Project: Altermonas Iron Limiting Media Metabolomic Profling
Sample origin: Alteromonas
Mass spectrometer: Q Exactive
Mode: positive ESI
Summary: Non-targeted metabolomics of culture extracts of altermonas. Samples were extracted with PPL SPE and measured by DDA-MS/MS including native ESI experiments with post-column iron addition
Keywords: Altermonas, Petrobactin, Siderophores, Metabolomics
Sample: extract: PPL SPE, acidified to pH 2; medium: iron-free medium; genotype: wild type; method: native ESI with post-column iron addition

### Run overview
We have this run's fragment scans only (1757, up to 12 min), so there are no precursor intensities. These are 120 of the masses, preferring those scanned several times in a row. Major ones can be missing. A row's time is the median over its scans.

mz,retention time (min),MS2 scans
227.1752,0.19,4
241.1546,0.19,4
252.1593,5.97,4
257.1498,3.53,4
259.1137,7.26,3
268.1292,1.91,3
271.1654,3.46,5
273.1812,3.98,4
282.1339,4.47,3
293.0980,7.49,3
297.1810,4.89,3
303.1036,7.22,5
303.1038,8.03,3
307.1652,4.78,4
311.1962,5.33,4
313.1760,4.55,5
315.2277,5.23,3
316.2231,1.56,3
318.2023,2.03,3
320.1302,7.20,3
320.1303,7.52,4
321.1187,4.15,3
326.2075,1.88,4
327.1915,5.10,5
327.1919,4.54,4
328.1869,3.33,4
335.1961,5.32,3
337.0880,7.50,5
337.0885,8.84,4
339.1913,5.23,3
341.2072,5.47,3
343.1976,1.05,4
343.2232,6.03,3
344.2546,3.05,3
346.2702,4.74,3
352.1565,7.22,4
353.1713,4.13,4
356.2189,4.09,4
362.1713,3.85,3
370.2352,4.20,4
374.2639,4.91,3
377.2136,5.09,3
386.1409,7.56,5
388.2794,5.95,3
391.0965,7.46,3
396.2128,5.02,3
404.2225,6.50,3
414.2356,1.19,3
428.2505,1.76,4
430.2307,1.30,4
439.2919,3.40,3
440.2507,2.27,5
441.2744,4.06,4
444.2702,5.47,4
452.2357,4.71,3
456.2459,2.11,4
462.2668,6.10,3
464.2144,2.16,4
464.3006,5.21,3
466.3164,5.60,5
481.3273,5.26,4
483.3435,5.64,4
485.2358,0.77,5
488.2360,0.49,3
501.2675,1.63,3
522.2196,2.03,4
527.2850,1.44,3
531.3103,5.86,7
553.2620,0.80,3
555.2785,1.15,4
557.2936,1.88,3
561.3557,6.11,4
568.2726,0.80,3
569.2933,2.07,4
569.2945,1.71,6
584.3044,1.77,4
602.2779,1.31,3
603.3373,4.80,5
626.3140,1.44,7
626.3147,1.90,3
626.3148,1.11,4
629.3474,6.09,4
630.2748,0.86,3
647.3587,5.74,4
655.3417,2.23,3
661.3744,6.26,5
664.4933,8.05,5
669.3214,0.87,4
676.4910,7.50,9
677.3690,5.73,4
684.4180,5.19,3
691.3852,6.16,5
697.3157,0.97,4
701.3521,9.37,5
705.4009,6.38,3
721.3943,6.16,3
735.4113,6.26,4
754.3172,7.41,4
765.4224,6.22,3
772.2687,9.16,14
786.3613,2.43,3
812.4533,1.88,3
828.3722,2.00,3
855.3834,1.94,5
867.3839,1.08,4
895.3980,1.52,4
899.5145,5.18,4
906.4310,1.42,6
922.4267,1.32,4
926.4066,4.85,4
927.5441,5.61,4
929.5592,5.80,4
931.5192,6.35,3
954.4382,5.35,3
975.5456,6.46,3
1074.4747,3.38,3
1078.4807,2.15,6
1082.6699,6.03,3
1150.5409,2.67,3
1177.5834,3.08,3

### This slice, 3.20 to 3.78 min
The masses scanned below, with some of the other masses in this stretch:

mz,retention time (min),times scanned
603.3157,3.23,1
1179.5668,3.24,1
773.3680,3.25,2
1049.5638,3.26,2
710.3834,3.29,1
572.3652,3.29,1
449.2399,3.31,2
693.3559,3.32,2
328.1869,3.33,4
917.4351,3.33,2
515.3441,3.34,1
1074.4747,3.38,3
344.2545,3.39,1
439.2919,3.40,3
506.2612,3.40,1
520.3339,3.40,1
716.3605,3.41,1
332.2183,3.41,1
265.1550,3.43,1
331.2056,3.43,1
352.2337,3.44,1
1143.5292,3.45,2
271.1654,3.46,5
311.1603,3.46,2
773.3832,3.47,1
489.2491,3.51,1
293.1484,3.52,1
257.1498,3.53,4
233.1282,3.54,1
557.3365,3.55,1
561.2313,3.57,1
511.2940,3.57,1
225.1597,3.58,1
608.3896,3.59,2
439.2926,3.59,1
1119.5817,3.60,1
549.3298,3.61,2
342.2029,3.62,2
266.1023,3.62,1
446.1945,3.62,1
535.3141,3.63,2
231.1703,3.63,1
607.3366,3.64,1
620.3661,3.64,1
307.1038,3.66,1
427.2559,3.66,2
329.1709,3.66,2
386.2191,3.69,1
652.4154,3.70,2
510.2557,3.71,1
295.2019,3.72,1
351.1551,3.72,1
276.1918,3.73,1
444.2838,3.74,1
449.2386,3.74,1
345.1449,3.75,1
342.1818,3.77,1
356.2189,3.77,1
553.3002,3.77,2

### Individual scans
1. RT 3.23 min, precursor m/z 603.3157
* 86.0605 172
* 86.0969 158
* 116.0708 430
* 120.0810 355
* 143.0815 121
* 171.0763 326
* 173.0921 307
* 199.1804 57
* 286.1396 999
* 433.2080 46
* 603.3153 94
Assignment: Likely formula C29H42N6O8 ([M+H]+, ion C29H43N6O8+). Confidence 0.98.
Fragment ions:
- m/z 86.0605 C4H8NO+
- m/z 86.0969 C5H12N+
- m/z 116.0708 C5H10NO2+
- m/z 120.0810 C8H10N+
- m/z 143.0815 C6H11N2O2+
- m/z 171.0763 C7H11N2O3+
- m/z 173.0921 C7H13N2O3+
- m/z 199.1804 C11H23N2O+
- m/z 286.1396 C12H20N3O5+
- m/z 433.2080 C21H29N4O6+
- m/z 603.3153 C29H43N6O8+ (precursor)

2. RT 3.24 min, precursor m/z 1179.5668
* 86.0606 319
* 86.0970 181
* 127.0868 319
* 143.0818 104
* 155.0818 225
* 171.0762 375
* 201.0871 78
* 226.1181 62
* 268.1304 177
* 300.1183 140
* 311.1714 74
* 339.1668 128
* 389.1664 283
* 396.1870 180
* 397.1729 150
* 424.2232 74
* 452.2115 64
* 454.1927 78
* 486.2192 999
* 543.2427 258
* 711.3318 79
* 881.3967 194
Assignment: Low-mass fragments fit 171.0762 C7H11N2O3+, 155.0818 C7H11N2O2+, 143.0818 C6H11N2O2+, 127.0868 C6H11N2O+, 86.0970 C5H12N+, 86.0606 C4H8NO+. No confident formula. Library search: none.

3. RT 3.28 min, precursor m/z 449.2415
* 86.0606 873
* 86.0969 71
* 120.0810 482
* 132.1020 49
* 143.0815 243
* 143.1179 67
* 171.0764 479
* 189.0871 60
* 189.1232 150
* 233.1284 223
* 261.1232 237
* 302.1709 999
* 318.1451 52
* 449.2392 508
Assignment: Likely formula C22H32N4O6 ([M+H]+, ion C22H33N4O6+). Confidence 1.00.
Fragment ions:
- m/z 86.0606 C4H8NO+
- m/z 86.0969 C5H12N+
- m/z 120.0810 C8H10N+
- m/z 132.1020 C6H14NO2+
- m/z 143.0815 C6H11N2O2+
- m/z 143.1179 C7H15N2O+
- m/z 171.0764 C7H11N2O3+
- m/z 189.0871 C7H13N2O4+
- m/z 189.1232 C8H17N2O3+
- m/z 233.1284 C13H17N2O2+
- m/z 261.1232 C14H17N2O3+
- m/z 302.1709 C13H24N3O5+
- m/z 318.1451 C16H20N3O4+
- m/z 449.2392 C22H33N4O6+ (precursor)

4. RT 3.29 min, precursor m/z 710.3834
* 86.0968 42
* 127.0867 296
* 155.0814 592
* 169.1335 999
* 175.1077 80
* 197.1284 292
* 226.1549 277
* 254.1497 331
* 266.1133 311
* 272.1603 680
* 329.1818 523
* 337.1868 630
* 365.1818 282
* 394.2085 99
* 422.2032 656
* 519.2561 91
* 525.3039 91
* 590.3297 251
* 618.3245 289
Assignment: Ion formula probably C31H52N9O10+. This ion alone may not settle the call. Confidence 0.60.
Fragment ions:
- m/z 86.0968 C5H12N+
- m/z 127.0867 C6H11N2O+
- m/z 155.0814 C7H11N2O2+
- m/z 169.1335 C9H17N2O+
- m/z 175.1077 C7H15N2O3+
- m/z 197.1284 C10H17N2O2+
- m/z 226.1549 C11H20N3O2+
- m/z 254.1497 C12H20N3O3+
- m/z 266.1133 C12H16N3O4+
- m/z 272.1603 C12H22N3O4+
- m/z 519.2561 C24H35N6O7+
- m/z 590.3297 C28H44N7O7+
- m/z 618.3245 C29H44N7O8+ (C2H8N2O2 lost)

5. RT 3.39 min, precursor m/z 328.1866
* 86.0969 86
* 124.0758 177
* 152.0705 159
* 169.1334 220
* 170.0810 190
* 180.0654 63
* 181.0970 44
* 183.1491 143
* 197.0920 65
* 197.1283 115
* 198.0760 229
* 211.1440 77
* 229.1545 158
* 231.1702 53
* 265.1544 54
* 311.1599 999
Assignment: The ion is C15H26N3O5+. Confidence 0.99.
Fragment ions:
- m/z 86.0969 C5H12N+
- m/z 124.0758 C7H10NO+
- m/z 152.0705 C8H10NO2+
- m/z 169.1334 C9H17N2O+
- m/z 170.0810 C8H12NO3+
- m/z 180.0654 C9H10NO3+
- m/z 181.0970 C9H13N2O2+
- m/z 183.1491 C10H19N2O+
- m/z 197.0920 C9H13N2O3+
- m/z 197.1283 C10H17N2O2+
- m/z 198.0760 C9H12NO4+
- m/z 211.1440 C11H19N2O2+
- m/z 229.1545 C11H21N2O3+ (C4H5NO2 lost)
- m/z 231.1702 C11H23N2O3+ (C4H3NO2 lost)
- m/z 265.1544 C14H21N2O3+ (CH5NO2 lost)
- m/z 311.1599 C15H23N2O5+ (NH3 lost)

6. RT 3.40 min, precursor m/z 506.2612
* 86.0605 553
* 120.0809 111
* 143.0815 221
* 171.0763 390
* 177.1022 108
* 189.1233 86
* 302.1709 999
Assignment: Likely formula C24H35N5O7 ([M+H]+, ion C24H36N5O7+). Confidence 0.99.
Fragment ions:
- m/z 86.0605 C4H8NO+
- m/z 120.0809 C8H10N+
- m/z 143.0815 C6H11N2O2+
- m/z 171.0763 C7H11N2O3+
- m/z 177.1022 C10H13N2O+
- m/z 189.1233 C8H17N2O3+
- m/z 302.1709 C13H24N3O5+

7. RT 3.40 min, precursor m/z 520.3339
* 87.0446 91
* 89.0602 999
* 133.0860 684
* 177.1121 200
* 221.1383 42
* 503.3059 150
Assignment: Neutral formula C22H46O12 ([M+NH4]+); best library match undecaethylene glycol, SMILES OCCOCCOCCOCCOCCOCCOCCOCCOCCOCCOCCO.
Fragment ions:
- m/z 87.0446 C4H7O2+
- m/z 89.0602 C4H9O2+ (piece *CCOCCO)
- m/z 133.0860 C6H13O3+ (piece *CCOCCOCCO)
- m/z 177.1121 C8H17O4+ (piece *CCOCCOCCOCCO)
- m/z 221.1383 C10H21O5+ (piece *CCOCCOCCOCCOCCO)
- m/z 503.3059 C22H47O12+ (NH3 lost)

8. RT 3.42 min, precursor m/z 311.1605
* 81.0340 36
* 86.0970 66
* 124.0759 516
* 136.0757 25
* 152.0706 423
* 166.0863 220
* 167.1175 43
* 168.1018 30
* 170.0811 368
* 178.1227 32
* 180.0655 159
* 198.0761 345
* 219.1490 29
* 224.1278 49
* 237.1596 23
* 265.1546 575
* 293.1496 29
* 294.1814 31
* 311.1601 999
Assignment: The ion is C15H23N2O5+. Confidence 0.99.
Fragment ions:
- m/z 81.0340 C5H5O+
- m/z 86.0970 C5H12N+
- m/z 124.0759 C7H10NO+
- m/z 136.0757 C8H10NO+
- m/z 152.0706 C8H10NO2+
- m/z 166.0863 C9H12NO2+
- m/z 167.1175 C9H15N2O+
- m/z 168.1018 C9H14NO2+
- m/z 170.0811 C8H12NO3+
- m/z 178.1227 C11H16NO+
- m/z 180.0655 C9H10NO3+
- m/z 198.0761 C9H12NO4+
- m/z 219.1490 C13H19N2O+ (C2H4O4 lost)
- m/z 224.1278 C12H18NO3+ (C3H5NO2 lost)
- m/z 237.1596 C13H21N2O2+ (C2H2O3 lost)
- m/z 265.1546 C14H21N2O3+ (CH2O2 lost)
- m/z 293.1496 C15H21N2O4+ (H2O lost)
- m/z 311.1601 C15H23N2O5+ (precursor)

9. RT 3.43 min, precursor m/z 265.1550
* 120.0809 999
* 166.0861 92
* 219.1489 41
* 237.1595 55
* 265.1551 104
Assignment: The ion is C14H21N2O3+. Confidence 1.00. Class: Carboxylic acids and derivatives.
Fragment ions:
- m/z 120.0809 C8H10N+
- m/z 166.0861 C9H12NO2+ (C5H9NO lost)
- m/z 219.1489 C13H19N2O+ (CH2O2 lost)
- m/z 237.1595 C13H21N2O2+ (CO lost)
- m/z 265.1551 C14H21N2O3+ (precursor)

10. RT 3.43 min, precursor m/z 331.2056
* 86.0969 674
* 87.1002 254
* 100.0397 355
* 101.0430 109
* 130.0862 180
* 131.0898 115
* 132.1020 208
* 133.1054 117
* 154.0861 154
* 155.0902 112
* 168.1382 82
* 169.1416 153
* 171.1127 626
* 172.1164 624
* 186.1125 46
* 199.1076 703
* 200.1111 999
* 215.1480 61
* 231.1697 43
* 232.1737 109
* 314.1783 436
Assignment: Ion formula probably C15H28N3O5+. The selected precursor is its M+1 isotope peak.

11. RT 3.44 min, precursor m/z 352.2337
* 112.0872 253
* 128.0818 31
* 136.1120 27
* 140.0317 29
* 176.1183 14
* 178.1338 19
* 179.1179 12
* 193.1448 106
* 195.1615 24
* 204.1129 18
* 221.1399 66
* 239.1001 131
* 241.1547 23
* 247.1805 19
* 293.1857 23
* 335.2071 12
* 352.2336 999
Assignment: The ion is C17H30N5O3+. Confidence 0.98. Class: Carboxylic acids and derivatives.
Fragment ions:
- m/z 112.0872 C5H10N3+
- m/z 128.0818 C5H10N3O+
- m/z 136.1120 C9H14N+
- m/z 176.1183 C10H14N3+
- m/z 178.1338 C10H16N3+
- m/z 179.1179 C10H15N2O+
- m/z 193.1448 C10H17N4+
- m/z 204.1129 C11H14N3O+
- m/z 239.1001 C9H13N5O3+•
- m/z 241.1547 C12H21N2O3+
- m/z 247.1805 C15H23N2O+
- m/z 293.1857 C16H25N2O3+ (CH5N3 lost)
- m/z 335.2071 C17H27N4O3+ (NH3 lost)
- m/z 352.2336 C17H30N5O3+ (precursor)

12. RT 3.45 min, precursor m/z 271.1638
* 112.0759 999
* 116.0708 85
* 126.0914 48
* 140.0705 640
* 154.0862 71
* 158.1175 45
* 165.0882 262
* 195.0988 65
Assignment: Likely formula C13H22N2O4 ([M+H]+, ion C13H23N2O4+). Confidence 0.92. Class: Carboxylic acids and derivatives.
Fragment ions:
- m/z 112.0759 C6H10NO+
- m/z 116.0708 C5H10NO2+
- m/z 126.0914 C7H12NO+
- m/z 140.0705 C7H10NO2+
- m/z 154.0862 C8H12NO2+
- m/z 158.1175 C8H16NO2+

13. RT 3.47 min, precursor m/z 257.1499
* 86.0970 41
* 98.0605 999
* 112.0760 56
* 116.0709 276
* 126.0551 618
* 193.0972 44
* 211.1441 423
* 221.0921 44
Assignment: Likely formula C12H20N2O4 ([M+H]+, ion C12H21N2O4+). Confidence 0.89.
Fragment ions:
- m/z 86.0970 C5H12N+
- m/z 98.0605 C5H8NO+
- m/z 112.0760 C6H10NO+
- m/z 116.0709 C5H10NO2+
- m/z 126.0551 C6H8NO2+
- m/z 193.0972 C10H13N2O2+
- m/z 211.1441 C11H19N2O2+ (CH2O2 lost)
Structure candidates for C12H20N2O4 [M+H]+, most likely first:
- CCC(C)C(NC(=O)CN1CCCC1=O)C(=O)O 0.16
- CCC(C)C(NC(=O)C1CCCN1C=O)C(=O)O (in silico) 0.12
- other 0.72

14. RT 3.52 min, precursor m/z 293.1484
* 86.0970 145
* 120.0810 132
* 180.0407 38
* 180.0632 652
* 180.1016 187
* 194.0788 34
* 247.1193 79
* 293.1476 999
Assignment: Comes out with scan 12, and the two masses fit one molecule, C13H22N2O4, as [M+H]+ there and [M+Na]+ here. Going by this scan only: Low-mass fragments fit 120.0810 C8H10N+, 86.0970 C5H12N+. No confident formula. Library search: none.

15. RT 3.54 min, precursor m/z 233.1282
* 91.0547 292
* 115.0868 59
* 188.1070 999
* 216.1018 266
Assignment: Tentatively Methylphenylpiracetam, CC1C(c2ccccc2)CC(=O)N1CC(N)=O (C13H16N2O2, [M+H]+). Confidence 0.57.
Fragment ions:
- m/z 91.0547 C7H7+
- m/z 115.0868 C5H11N2O+
- m/z 188.1070 C12H14NO+ (CH3NO lost)
- m/z 216.1018 C13H14NO2+ (NH3 lost)
Structure candidates for C13H16N2O2 [M+H]+, most likely first:
- Methylphenylpiracetam, CC1C(c2ccccc2)CC(=O)N1CC(N)=O 0.57
- other 0.43

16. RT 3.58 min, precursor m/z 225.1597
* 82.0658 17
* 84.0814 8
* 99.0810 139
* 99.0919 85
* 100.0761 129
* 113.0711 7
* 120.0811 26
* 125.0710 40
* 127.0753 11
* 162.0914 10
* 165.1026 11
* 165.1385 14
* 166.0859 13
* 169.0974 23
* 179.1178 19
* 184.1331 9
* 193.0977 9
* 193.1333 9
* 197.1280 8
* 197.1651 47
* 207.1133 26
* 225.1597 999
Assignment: Likely formula C12H20N2O2 ([M+H]+, ion C12H21N2O2+). Confidence 0.72.
Fragment ions:
- m/z 82.0658 C5H8N+
- m/z 84.0814 C5H10N+
- m/z 99.0810 C6H11O+
- m/z 99.0919 C5H11N2+
- m/z 100.0761 C5H10NO+
- m/z 113.0711 C5H9N2O+
- m/z 120.0811 C8H10N+
- m/z 125.0710 C6H9N2O+
- m/z 162.0914 C10H12NO+
- m/z 165.1026 C9H13N2O+ (C3H8O lost)
- m/z 165.1385 C10H17N2+ (C2H4O2 lost)
- m/z 166.0859 C9H12NO2+ (C3H9N lost)
- m/z 169.0974 C8H13N2O2+ (C4H8 lost)
- m/z 179.1178 C10H15N2O+ (C2H6O lost)
- m/z 184.1331 C10H18NO2+ (C2H3N lost)
- m/z 193.1333 C11H17N2O+ (CH4O lost)
- m/z 197.1280 C10H17N2O2+ (C2H4 lost)
- m/z 197.1651 C11H21N2O+ (CO lost)
- m/z 225.1597 C12H21N2O2+ (precursor)

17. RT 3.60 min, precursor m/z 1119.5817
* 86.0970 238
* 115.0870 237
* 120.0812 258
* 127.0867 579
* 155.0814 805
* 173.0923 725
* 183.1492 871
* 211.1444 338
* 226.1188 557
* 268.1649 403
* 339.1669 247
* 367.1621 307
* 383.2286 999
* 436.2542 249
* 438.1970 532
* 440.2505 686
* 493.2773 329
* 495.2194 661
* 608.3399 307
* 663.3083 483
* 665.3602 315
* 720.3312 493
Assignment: Low-mass fragments fit 173.0923 C7H13N2O3+, 127.0867 C6H11N2O+, 120.0812 C8H10N+, 115.0870 C5H11N2O+, 86.0970 C5H12N+. No confident formula. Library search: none.

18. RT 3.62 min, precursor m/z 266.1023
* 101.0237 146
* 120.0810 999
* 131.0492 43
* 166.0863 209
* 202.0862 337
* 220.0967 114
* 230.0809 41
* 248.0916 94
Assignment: Likely N-succinyl-phenylalanine, O=C(O)CCC(=O)NC(Cc1ccccc1)C(=O)O (C13H15NO5, [M+H]+). Confidence 0.74.
Fragment ions:
- m/z 101.0237 C4H5O3+ (piece *C(=O)CCC(=O)O)
- m/z 120.0810 C8H10N+ phenylalanine immonium
- m/z 131.0492 C9H7O+
- m/z 166.0863 C9H12NO2+ (piece *NC(Cc1ccccc1)C(=O)O)
- m/z 202.0862 C12H12NO2+ (CH2O2 + H2O lost)
- m/z 220.0967 C12H14NO3+ (CH2O2 lost)
- m/z 230.0809 C13H12NO3+ (2 H2O lost)
- m/z 248.0916 C13H14NO4+ (H2O lost)
Structure candidates for C13H15NO5 [M+H]+, most likely first:
- N-succinyl-phenylalanine, O=C(O)CCC(=O)NC(Cc1ccccc1)C(=O)O 0.74
- other 0.26

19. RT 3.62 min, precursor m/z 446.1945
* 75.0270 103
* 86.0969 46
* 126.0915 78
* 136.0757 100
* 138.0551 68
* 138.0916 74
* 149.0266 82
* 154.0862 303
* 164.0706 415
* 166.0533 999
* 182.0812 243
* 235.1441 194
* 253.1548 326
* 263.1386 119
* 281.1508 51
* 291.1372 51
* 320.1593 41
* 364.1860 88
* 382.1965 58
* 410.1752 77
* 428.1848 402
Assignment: Neutral losses: H2O to 428.1848. Low-mass fragments fit 138.0916 C8H12NO+, 138.0551 C7H8NO2+, 126.0915 C7H12NO+. Formula candidates: C19H32N3O7S+, score 0.29. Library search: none.

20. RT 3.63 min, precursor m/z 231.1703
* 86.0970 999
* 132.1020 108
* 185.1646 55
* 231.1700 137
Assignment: Tentatively H-Ile-Val-OH, CCC(C)C(N)C(=O)NC(C(=O)O)C(C)C or a related isomer (C11H22N2O3, [M+H]+). Confidence 0.56.
Fragment ions:
- m/z 86.0970 C5H12N+
- m/z 132.1020 C6H14NO2+ (C5H9NO lost)
- m/z 185.1646 C10H21N2O+ (CH2O2 lost)
- m/z 231.1700 C11H23N2O3+ (precursor)
Structure candidates for C11H22N2O3 [M+H]+, most likely first:
- H-Ile-Val-OH, CCC(C)C(N)C(=O)NC(C(=O)O)C(C)C 0.25
- Leucylvaline, CC(C)CC(N)C(=O)NC(C(=O)O)C(C)C 0.06
- other 0.69

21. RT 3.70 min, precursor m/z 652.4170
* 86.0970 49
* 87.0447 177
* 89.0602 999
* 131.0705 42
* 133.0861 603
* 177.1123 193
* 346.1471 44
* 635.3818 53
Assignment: Low-mass fragments fit 133.0861 C6H13O3+, 89.0602 C4H9O2+, 87.0447 C4H7O2+. Formula candidates: C34H58N3O9+, score 0.10. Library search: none.

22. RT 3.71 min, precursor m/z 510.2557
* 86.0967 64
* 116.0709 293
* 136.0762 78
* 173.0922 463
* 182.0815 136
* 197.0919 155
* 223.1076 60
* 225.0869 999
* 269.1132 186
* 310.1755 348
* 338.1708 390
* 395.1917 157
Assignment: Low-mass fragments fit 173.0922 C7H13N2O3+, 136.0762 C8H10NO+, 116.0709 C5H10NO2+, 86.0967 C5H12N+. No confident formula. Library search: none.

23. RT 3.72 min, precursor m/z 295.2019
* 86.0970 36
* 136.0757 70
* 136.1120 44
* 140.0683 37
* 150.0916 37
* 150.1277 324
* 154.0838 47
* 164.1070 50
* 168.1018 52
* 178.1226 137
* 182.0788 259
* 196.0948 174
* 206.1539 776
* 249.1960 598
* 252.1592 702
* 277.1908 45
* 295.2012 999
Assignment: The ion is C16H27N2O3+. Confidence 0.99.
Fragment ions:
- m/z 86.0970 C5H12N+
- m/z 136.0757 C8H10NO+
- m/z 136.1120 C9H14N+
- m/z 150.0916 C9H12NO+
- m/z 150.1277 C10H16N+
- m/z 164.1070 C10H14NO+
- m/z 168.1018 C9H14NO2+
- m/z 178.1226 C11H16NO+
- m/z 206.1539 C13H20NO+ (C3H7NO2 lost)
- m/z 249.1960 C15H25N2O+ (CH2O2 lost)
- m/z 252.1592 C14H22NO3+ (C2H5N lost)
- m/z 277.1908 C16H25N2O2+ (H2O lost)
- m/z 295.2012 C16H27N2O3+ (precursor)

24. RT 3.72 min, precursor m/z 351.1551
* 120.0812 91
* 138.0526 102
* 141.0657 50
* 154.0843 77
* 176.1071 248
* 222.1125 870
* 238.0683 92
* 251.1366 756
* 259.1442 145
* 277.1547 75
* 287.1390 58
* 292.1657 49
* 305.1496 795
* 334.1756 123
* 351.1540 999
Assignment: Likely formula C15H24N2O6 ([M+Na]+, ion C15H24N2NaO6+). Confidence 0.92.
Fragment ions:
- m/z 120.0812 C8H10N+
- m/z 138.0526 C5H9NNaO2+
- m/z 141.0657 C6H9N2O2+
- m/z 154.0843 C6H13NNaO2+
- m/z 176.1071 C11H14NO+
- m/z 222.1125 C12H16NO3+
- m/z 238.0683 C9H13NNaO5+
- m/z 251.1366 C11H20N2NaO3+
- m/z 259.1442 C15H19N2O2+
- m/z 277.1547 C15H21N2O3+
- m/z 351.1540 C15H24N2NaO6+ (precursor)

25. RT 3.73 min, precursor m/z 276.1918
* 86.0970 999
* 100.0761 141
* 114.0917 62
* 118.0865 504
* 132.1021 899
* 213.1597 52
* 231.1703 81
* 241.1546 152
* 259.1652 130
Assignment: Likely formula C12H22N2O4 ([M+NH4]+, ion C12H26N3O4+). Confidence 0.71.
Fragment ions:
- m/z 86.0970 C5H12N+
- m/z 100.0761 C5H10NO+
- m/z 114.0917 C6H12NO+
- m/z 118.0865 C5H12NO2+
- m/z 132.1021 C6H14NO2+
- m/z 213.1597 C11H21N2O2+ (CH5NO2 lost)
- m/z 231.1703 C11H23N2O3+ (CH3NO lost)
- m/z 241.1546 C12H21N2O3+ (H2O + NH3 lost)
- m/z 259.1652 C12H23N2O4+ (NH3 lost)
Structure candidates for C12H22N2O4 [M+NH4]+, most likely first:
- CCC(C)C(NC(=O)C(NC=O)C(C)C)C(=O)O (in silico) 0.06
- CC(C)CC(NC(=O)C(NC=O)C(C)C)C(=O)O (in silico) 0.05
- other 0.89

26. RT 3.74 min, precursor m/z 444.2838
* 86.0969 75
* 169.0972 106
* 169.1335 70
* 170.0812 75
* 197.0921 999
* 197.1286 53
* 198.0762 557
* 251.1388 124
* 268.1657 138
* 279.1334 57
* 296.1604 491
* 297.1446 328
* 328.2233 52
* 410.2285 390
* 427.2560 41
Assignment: Ion formula probably C20H38N5O6+. This ion alone may not settle the call. Confidence 0.69.
Fragment ions:
- m/z 86.0969 C5H12N+
- m/z 169.0972 C8H13N2O2+
- m/z 169.1335 C9H17N2O+
- m/z 170.0812 C8H12NO3+
- m/z 197.0921 C9H13N2O3+
- m/z 197.1286 C10H17N2O2+
- m/z 198.0762 C9H12NO4+
- m/z 251.1388 C13H19N2O3+
- m/z 268.1657 C13H22N3O3+
- m/z 296.1604 C14H22N3O4+
- m/z 297.1446 C14H21N2O5+
- m/z 328.2233 C16H30N3O4+
- m/z 427.2560 C20H35N4O6+ (NH3 lost)

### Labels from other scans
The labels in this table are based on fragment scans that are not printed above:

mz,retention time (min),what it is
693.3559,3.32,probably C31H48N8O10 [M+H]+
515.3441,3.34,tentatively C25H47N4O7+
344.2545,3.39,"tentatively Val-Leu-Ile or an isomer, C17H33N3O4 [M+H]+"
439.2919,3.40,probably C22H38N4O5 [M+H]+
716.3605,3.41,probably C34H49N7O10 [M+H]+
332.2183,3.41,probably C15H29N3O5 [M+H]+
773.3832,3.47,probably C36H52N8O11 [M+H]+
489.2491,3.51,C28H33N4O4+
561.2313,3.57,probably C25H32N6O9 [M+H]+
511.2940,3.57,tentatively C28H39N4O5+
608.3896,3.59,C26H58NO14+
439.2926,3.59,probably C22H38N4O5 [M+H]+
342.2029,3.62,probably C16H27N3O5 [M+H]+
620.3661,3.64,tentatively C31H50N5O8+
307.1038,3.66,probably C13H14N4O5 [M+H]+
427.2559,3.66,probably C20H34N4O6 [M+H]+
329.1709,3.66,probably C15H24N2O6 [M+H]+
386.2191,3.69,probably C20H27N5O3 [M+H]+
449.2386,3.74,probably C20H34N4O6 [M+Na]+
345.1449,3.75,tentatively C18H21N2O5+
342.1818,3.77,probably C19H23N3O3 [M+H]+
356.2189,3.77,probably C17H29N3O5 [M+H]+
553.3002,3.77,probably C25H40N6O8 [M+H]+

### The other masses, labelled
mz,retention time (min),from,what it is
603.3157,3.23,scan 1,probably C29H42N6O8 [M+H]+
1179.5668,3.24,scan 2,no label
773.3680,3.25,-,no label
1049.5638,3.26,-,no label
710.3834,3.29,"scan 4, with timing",probably [M+NH4]+ of the molecule that gives 693.3559 (C31H48N8O10)
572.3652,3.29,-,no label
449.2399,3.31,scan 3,probably C22H32N4O6 [M+H]+
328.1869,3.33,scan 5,C15H26N3O5+
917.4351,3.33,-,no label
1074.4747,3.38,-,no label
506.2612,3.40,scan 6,probably C24H35N5O7 [M+H]+
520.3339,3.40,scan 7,"putatively undecaethylene glycol, C22H46O12 [M+NH4]+, usually a lab contaminant"
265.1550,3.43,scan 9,C14H21N2O3+
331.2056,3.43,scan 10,perhaps an isotope peak of C15H28N3O5+
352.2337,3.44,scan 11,C17H30N5O3+
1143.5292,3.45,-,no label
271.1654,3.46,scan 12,probably C13H22N2O4 [M+H]+
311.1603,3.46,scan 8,C15H23N2O5+
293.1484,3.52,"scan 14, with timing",probably [M+Na]+ of the molecule that gives 271.1654 (C13H22N2O4)
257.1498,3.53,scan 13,probably C12H20N2O4 [M+H]+
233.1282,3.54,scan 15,"tentatively Methylphenylpiracetam, C13H16N2O2 [M+H]+"
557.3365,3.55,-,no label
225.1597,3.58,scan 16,probably C12H20N2O2 [M+H]+
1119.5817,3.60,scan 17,no label
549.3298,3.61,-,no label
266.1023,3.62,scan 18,"likely N-succinyl-phenylalanine, C13H15NO5 [M+H]+"
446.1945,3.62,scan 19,no label
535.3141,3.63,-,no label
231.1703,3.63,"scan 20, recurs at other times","tentatively H-Ile-Val-OH or an isomer, C11H22N2O3 [M+H]+ (perhaps background, or a peak's tail)"
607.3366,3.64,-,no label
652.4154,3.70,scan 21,no label
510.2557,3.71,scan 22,no label
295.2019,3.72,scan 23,C16H27N2O3+
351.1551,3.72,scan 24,probably C15H24N2O6 [M+Na]+
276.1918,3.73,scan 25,probably C12H22N2O4 [M+NH4]+
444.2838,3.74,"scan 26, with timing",probably [M+NH4]+ of the molecule that gives 427.2559 (C20H34N4O6)

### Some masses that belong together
- At 3.32 min, 2 masses probably come from one molecule, C31H48N8O10: 693.3559 [M+H]+ and 710.3834 [M+NH4]+.
- At 3.46 min, 2 masses probably come from one molecule, C13H22N2O4: 271.1654 [M+H]+ and 293.1484 [M+Na]+.
- At 3.66 min, 2 masses probably come from one molecule, C20H34N4O6: 427.2559 [M+H]+ and 444.2838 [M+NH4]+.